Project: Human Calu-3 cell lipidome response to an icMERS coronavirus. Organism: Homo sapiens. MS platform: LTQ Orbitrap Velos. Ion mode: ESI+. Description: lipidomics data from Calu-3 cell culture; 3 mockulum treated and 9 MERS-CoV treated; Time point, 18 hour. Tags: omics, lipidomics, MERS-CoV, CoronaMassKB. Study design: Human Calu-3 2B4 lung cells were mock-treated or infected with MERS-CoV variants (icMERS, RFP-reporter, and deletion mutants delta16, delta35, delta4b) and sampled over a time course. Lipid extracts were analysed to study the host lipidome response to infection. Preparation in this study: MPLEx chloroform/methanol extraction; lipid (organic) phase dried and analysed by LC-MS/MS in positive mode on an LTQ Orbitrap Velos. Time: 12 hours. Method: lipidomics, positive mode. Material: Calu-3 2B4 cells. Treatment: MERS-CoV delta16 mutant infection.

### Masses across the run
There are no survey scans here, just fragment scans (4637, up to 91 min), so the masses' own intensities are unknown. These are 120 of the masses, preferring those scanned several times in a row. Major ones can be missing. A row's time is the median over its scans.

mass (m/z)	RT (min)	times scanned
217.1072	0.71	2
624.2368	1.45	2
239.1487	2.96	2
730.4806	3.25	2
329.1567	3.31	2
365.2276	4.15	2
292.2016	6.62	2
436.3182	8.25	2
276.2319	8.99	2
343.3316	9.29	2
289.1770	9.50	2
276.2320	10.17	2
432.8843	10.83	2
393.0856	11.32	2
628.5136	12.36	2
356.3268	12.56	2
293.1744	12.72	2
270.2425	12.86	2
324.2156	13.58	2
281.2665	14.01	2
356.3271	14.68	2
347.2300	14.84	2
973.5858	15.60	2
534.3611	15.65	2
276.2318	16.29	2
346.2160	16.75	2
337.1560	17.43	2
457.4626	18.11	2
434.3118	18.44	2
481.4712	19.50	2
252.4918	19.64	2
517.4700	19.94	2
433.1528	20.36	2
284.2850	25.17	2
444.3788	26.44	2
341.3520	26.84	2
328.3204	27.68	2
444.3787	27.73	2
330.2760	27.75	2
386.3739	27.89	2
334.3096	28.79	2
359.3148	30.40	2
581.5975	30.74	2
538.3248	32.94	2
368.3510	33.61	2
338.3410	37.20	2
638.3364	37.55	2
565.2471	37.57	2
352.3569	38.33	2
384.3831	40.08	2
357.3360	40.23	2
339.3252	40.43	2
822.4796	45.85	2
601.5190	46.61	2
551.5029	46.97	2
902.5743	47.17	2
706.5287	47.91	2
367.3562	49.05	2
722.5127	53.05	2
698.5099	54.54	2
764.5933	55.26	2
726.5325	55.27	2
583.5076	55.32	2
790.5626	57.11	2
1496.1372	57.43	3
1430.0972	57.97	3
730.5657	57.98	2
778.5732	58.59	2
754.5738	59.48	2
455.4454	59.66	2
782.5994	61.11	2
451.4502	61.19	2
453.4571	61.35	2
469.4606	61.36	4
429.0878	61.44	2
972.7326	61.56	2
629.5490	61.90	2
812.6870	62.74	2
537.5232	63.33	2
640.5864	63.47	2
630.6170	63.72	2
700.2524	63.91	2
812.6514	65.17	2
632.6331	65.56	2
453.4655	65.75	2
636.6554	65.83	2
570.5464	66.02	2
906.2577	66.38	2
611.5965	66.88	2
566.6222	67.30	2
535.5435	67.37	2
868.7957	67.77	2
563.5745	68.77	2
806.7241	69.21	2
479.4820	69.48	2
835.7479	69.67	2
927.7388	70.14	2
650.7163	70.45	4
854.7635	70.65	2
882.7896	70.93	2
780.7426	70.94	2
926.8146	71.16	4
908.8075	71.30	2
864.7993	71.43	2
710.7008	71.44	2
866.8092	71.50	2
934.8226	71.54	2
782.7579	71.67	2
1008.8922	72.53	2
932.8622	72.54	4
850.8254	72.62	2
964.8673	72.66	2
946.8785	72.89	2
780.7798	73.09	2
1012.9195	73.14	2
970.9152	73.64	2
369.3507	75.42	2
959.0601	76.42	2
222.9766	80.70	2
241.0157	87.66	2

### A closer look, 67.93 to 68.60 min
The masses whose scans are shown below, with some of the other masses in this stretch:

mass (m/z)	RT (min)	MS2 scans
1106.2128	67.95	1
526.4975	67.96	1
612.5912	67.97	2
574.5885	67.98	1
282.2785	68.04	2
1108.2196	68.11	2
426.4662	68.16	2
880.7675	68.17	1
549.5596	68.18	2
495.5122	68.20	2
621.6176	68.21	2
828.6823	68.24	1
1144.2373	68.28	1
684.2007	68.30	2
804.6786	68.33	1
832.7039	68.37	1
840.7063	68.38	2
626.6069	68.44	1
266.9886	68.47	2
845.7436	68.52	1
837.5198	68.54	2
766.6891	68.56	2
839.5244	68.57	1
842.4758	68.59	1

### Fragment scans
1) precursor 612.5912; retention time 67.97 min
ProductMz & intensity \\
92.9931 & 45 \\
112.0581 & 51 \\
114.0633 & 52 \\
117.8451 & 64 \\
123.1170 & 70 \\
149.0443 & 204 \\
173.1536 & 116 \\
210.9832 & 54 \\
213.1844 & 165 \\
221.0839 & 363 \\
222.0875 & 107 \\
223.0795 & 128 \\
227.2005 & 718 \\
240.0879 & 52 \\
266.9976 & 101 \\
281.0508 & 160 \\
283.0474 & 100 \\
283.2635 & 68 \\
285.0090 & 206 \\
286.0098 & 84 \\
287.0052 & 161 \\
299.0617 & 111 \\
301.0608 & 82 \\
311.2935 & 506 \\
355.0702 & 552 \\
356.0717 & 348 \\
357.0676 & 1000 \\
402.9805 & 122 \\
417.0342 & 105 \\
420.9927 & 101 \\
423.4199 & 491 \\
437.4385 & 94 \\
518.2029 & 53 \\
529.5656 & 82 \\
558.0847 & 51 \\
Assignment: Low-mass fragments fit 173.1536 C10H21O2+, 149.0443 C5H9O5+, 123.1170 C9H15+.

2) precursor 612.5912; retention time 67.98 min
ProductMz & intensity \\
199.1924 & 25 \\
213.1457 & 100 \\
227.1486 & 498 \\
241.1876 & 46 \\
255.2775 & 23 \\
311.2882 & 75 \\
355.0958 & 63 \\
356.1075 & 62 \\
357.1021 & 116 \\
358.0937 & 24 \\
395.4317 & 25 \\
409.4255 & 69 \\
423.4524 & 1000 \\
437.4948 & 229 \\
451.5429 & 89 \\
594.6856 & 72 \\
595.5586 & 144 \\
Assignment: Ion formula C38H78NO4+; adduct and structure open.

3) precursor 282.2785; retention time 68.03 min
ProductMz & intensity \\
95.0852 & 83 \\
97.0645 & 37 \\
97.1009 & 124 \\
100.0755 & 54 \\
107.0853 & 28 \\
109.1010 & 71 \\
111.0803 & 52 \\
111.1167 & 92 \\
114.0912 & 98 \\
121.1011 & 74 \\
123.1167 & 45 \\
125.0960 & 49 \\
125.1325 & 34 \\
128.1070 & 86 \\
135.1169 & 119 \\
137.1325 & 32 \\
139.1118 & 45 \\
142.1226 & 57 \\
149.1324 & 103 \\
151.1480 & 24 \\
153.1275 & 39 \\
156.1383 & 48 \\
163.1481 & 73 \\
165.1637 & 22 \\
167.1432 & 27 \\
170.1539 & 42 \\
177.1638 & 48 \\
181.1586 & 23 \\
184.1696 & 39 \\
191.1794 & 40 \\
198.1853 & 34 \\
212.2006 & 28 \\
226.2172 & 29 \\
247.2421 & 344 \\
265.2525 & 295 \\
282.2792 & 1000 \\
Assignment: Lipid FA 18:1 amide (C18H35NO, [M+H]+), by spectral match. Double-bond position and branching are not determined. (fatty acid amide).
Peak assignments: 95.0852 = C7H11+; 97.0645 = C6H9O+; 97.1009 = C7H13+; 100.0755 = C5H10NO+; 107.0853 = C8H11+; 109.1010 = C8H13+; 111.0803 = C7H11O+; 111.1167 = C8H15+; 114.0912 = C6H12NO+; 121.1011 = C9H13+; 123.1167 = C9H15+; 125.0960 = C8H13O+; 125.1325 = C9H17+; 128.1070 = C7H14NO+; 135.1169 = C10H15+; 137.1325 = C10H17+; 139.1118 = C9H15O+; 142.1226 = C8H16NO+; 149.1324 = C11H17+; 151.1480 = C11H19+; 153.1275 = C10H17O+; 156.1383 = C9H18NO+; 165.1637 = C12H21+; 167.1432 = C11H19O+; 170.1539 = C10H20NO+; 181.1586 = C12H21O+; 184.1696 = C11H22NO+ loss of C7H14; 198.1853 = C12H24NO+ loss of C6H12; 212.2006 = C13H26NO+ loss of C5H10; 226.2172 = C14H28NO+ loss of C4H8; 247.2421 = C18H31+ loss of H2O + NH3; 265.2525 = C18H33O+ loss of NH3; 282.2792 = C18H36NO+ precursor

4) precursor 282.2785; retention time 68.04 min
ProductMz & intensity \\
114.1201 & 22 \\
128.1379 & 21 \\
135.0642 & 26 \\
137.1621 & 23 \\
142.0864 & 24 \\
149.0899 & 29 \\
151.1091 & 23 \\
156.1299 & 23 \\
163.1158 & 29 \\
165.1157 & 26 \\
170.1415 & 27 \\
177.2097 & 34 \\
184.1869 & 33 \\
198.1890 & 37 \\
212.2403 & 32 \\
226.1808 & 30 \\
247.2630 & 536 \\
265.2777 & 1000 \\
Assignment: Best ion formula, uncertain: C18H36NO+.

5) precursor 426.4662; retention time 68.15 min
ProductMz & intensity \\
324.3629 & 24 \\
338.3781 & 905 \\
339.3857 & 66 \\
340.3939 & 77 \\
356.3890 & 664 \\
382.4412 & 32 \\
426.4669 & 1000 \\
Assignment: Ion formula C28H60NO+; adduct and structure open. Class: Organonitrogen compounds.
Peak assignments: 338.3781 = C23H48N+ loss of C5H12O; 340.3939 = C23H50N+ loss of C5H10O; 356.3890 = C23H50NO+ loss of C5H10; 426.4669 = C28H60NO+ precursor

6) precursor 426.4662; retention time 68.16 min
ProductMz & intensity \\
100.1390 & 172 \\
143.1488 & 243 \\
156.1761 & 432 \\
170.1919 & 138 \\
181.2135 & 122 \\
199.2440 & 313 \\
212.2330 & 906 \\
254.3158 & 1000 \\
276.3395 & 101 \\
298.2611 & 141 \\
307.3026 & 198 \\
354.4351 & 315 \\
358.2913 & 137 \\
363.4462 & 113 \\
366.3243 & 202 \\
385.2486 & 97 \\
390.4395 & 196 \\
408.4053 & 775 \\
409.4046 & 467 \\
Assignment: Ion formula C28H60NO+; adduct and structure open. A better scan would help confirm this.

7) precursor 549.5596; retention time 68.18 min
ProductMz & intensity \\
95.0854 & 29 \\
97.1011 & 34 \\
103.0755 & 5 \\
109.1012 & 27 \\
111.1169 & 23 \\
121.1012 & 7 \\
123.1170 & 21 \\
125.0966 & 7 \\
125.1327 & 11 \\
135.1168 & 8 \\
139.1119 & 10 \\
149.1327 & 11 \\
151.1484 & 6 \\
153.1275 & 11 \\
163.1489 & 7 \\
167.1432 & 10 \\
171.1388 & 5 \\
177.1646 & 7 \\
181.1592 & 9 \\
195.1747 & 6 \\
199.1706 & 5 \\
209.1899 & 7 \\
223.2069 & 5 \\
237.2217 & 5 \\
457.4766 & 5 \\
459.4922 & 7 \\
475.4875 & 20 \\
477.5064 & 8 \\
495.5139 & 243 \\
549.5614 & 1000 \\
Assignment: Best ion formula, uncertain: C37H73O2+.
Peak assignments: 95.0854 = C7H11+; 97.1011 = C7H13+; 109.1012 = C8H13+; 111.1169 = C8H15+; 123.1170 = C9H15+; 125.1327 = C9H17+; 139.1119 = C9H15O+; 149.1327 = C11H17+; 153.1275 = C10H17O+; 167.1432 = C11H19O+; 475.4875 = C33H63O+ loss of C4H10O; 495.5139 = C33H67O2+ loss of C4H6; 549.5614 = C37H73O2+ precursor

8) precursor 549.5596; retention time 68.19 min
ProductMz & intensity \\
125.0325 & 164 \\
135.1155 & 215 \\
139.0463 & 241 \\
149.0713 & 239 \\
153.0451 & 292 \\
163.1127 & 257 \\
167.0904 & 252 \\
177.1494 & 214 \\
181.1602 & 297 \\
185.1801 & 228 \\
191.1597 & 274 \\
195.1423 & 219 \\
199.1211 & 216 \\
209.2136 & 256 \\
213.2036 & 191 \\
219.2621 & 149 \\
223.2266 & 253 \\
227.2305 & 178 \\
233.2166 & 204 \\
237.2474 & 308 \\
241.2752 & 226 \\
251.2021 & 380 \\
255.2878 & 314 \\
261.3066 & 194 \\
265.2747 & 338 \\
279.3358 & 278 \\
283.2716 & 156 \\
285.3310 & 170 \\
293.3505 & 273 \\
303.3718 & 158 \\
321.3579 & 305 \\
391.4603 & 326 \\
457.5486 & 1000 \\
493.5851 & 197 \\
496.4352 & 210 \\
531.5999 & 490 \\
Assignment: Best ion formula, uncertain: C37H73O2+. A better scan would help confirm this.

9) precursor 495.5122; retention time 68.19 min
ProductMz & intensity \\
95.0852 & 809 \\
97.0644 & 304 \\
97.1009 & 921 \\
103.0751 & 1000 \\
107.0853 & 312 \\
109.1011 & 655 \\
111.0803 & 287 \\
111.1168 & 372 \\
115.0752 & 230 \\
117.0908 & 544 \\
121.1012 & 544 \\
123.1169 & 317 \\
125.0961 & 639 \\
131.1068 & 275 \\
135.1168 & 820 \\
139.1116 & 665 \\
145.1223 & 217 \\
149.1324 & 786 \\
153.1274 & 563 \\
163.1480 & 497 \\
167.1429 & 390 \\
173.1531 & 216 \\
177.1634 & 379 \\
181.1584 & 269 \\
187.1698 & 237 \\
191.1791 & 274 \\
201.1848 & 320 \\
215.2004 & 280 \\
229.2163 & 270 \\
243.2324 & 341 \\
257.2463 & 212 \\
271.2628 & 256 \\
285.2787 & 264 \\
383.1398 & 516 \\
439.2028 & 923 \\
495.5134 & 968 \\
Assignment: Best ion formula, uncertain: C33H67O2+.
Peak assignments: 95.0852 = C7H11+; 97.0644 = C6H9O+; 97.1009 = C7H13+; 103.0751 = C5H11O2+; 107.0853 = C8H11+; 109.1011 = C8H13+; 111.0803 = C7H11O+; 111.1168 = C8H15+; 115.0752 = C6H11O2+; 117.0908 = C6H13O2+; 121.1012 = C9H13+; 123.1169 = C9H15+; 125.0961 = C8H13O+; 131.1068 = C7H15O2+; 135.1168 = C10H15+; 139.1116 = C9H15O+; 145.1223 = C8H17O2+; 149.1324 = C11H17+; 153.1274 = C10H17O+; 163.1480 = C12H19+; 167.1429 = C11H19O+; 173.1531 = C10H21O2+; 177.1634 = C13H21+; 181.1584 = C12H21O+; 187.1698 = C11H23O2+; 191.1791 = C14H23+; 201.1848 = C12H25O2+; 215.2004 = C13H27O2+; 229.2163 = C14H29O2+; 243.2324 = C15H31O2+; 271.2628 = C17H35O2+; 285.2787 = C18H37O2+; 495.5134 = C33H67O2+ precursor

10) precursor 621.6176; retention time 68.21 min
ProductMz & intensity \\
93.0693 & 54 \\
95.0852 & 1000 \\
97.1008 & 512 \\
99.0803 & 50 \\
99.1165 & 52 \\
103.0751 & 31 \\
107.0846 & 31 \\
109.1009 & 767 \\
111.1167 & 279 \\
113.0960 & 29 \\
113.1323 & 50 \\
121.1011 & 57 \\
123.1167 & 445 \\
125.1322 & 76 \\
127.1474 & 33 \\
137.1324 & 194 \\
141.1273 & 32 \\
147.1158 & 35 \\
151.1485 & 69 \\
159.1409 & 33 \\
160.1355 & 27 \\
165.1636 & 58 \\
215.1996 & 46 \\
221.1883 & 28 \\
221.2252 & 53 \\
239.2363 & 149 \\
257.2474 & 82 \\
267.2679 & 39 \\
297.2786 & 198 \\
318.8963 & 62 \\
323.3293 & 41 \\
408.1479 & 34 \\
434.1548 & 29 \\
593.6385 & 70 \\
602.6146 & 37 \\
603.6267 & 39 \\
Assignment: Formula candidates: C41H81O3+ 0.84. The first would be C41H80O3 as [M+H]+. Under C41H81O3+: peaks explained: 297.2786 C19H37O2+, 257.2474 C16H33O2+, 239.2363 C16H31O+, 215.1996 C13H27O2+, 165.1636 C12H21+, 151.1485 C11H19+, 137.1324 C10H17+, 125.1322 C9H17+, 123.1167 C9H15+, 121.1011 C9H13+, 113.1323 C8H17+, 111.1167 C8H15+, 109.1009 C8H13+, 99.1165 C7H15+, 99.0803 C6H11O+, 97.1008 C7H13+, 95.0852 C7H11+, 93.0693 C7H9+.

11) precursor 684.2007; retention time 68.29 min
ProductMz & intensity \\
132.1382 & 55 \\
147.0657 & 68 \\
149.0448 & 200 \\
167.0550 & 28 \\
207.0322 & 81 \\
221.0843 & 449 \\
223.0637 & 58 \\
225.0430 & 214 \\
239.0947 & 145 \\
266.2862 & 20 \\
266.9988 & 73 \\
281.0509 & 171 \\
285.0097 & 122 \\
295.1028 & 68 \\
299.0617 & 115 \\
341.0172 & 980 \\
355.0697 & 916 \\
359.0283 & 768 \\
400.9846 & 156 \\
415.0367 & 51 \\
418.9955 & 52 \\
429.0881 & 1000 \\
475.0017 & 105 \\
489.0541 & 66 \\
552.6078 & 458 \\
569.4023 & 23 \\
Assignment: Low-mass fragments fit 149.0448 C5H9O5+, 132.1382 C7H18NO+.

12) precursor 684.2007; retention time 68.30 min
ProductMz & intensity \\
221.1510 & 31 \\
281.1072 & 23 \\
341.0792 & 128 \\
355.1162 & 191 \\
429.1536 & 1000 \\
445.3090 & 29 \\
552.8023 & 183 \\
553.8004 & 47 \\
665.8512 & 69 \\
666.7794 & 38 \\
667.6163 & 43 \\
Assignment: Reads as siloxane background ion. A better scan would help confirm this.

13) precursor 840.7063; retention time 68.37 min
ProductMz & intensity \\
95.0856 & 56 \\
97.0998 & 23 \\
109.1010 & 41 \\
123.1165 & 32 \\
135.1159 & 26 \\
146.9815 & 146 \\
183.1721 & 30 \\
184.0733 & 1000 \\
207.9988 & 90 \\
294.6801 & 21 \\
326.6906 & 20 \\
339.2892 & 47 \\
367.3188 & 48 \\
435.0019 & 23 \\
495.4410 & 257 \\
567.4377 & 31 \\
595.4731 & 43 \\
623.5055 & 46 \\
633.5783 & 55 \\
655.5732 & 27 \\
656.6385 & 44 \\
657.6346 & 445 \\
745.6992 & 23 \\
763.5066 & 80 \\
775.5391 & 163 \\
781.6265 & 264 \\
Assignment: [M+NH4]+ of TG 50:6, C53H90O6 (rule-based lipid annotation).
Peak assignments: 95.0856 = C7H11+; 109.1010 = C8H13+; 339.2892 = C21H39O3+; 495.4410 = C31H59O4+; 595.4731 = C39H63O4+; 623.5055 = C41H67O4+; 657.6346 = C48H81+

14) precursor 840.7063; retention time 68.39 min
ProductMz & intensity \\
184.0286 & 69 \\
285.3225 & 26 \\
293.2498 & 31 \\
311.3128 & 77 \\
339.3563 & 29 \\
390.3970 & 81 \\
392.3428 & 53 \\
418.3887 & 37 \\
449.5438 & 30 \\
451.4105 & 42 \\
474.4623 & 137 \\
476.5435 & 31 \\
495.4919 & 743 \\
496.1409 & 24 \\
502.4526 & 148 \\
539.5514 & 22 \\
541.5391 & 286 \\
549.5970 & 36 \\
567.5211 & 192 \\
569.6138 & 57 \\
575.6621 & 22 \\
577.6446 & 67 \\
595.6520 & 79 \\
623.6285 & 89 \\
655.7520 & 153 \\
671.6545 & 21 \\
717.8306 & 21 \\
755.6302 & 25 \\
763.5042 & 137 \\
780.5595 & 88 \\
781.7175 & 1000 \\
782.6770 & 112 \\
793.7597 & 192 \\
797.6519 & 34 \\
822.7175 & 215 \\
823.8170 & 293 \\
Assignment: Best ion formula, uncertain: C53H94NO6+.

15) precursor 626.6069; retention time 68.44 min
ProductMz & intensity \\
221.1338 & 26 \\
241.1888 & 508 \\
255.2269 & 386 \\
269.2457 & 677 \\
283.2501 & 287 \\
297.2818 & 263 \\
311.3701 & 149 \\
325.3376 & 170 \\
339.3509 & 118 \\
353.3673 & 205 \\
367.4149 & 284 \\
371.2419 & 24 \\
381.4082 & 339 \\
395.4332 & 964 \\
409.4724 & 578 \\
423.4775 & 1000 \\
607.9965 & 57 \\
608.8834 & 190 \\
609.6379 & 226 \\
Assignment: Best ion formula, uncertain: C39H80NO4+.

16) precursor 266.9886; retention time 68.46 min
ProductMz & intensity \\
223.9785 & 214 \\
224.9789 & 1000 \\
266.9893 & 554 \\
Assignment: Reads as inorganic or metal-containing ion.

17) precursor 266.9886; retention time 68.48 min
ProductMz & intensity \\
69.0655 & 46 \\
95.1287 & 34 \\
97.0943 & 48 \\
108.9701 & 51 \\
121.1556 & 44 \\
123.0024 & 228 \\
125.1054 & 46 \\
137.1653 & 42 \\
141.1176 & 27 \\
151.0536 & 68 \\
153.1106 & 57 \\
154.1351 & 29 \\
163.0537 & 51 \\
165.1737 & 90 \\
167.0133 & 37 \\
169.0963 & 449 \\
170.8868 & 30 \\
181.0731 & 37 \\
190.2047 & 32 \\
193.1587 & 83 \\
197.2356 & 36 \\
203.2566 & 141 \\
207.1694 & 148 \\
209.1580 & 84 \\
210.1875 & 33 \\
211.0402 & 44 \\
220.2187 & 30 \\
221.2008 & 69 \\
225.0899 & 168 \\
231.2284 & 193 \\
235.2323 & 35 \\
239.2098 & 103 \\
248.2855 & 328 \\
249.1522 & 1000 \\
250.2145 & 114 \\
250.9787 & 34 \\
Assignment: Reads as inorganic or metal-containing ion. A better scan would help confirm this.

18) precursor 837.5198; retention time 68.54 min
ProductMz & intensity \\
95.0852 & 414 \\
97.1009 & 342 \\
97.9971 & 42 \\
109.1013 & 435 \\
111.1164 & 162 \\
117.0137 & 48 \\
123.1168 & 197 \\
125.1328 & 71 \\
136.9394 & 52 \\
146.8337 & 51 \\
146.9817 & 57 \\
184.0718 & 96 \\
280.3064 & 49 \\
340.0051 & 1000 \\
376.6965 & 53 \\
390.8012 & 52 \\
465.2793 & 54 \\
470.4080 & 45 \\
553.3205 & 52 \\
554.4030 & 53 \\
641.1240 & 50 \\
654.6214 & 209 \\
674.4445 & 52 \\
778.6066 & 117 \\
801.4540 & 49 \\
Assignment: Low-mass fragments fit 125.1328 C9H17+, 123.1168 C9H15+, 111.1164 C8H15+, 109.1013 C8H13+, 97.1009 C7H13+, 95.0852 C7H11+.

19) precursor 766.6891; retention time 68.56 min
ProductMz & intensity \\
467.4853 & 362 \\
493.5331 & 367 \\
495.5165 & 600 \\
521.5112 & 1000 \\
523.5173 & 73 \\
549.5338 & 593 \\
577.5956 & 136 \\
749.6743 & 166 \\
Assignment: Ion formula C47H92NO6+; adduct and structure open. A better scan would help confirm this.

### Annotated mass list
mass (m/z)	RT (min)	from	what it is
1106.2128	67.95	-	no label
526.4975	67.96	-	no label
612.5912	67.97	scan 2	probably C38H78NO4+
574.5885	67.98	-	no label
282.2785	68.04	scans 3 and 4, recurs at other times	putatively FA 18:1 amide, C18H35NO [M+H]+, usually a lab contaminant (perhaps background, or a peak's tail)
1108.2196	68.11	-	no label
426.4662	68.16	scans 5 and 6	C28H60NO+
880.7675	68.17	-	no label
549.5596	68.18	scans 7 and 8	tentatively C37H73O2+
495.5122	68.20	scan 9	tentatively C33H67O2+
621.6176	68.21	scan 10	no label
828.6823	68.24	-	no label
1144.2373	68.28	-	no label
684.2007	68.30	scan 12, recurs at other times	probably a siloxane background ion (perhaps background, or a peak's tail)
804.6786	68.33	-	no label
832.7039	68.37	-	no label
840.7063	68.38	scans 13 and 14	TG 50:6, C53H90O6 [M+NH4]+
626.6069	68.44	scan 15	tentatively C39H80NO4+
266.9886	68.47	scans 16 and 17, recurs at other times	probably an inorganic or metal-containing ion (perhaps background, or a peak's tail)
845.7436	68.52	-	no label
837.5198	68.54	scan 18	no label
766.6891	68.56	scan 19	probably C47H92NO6+
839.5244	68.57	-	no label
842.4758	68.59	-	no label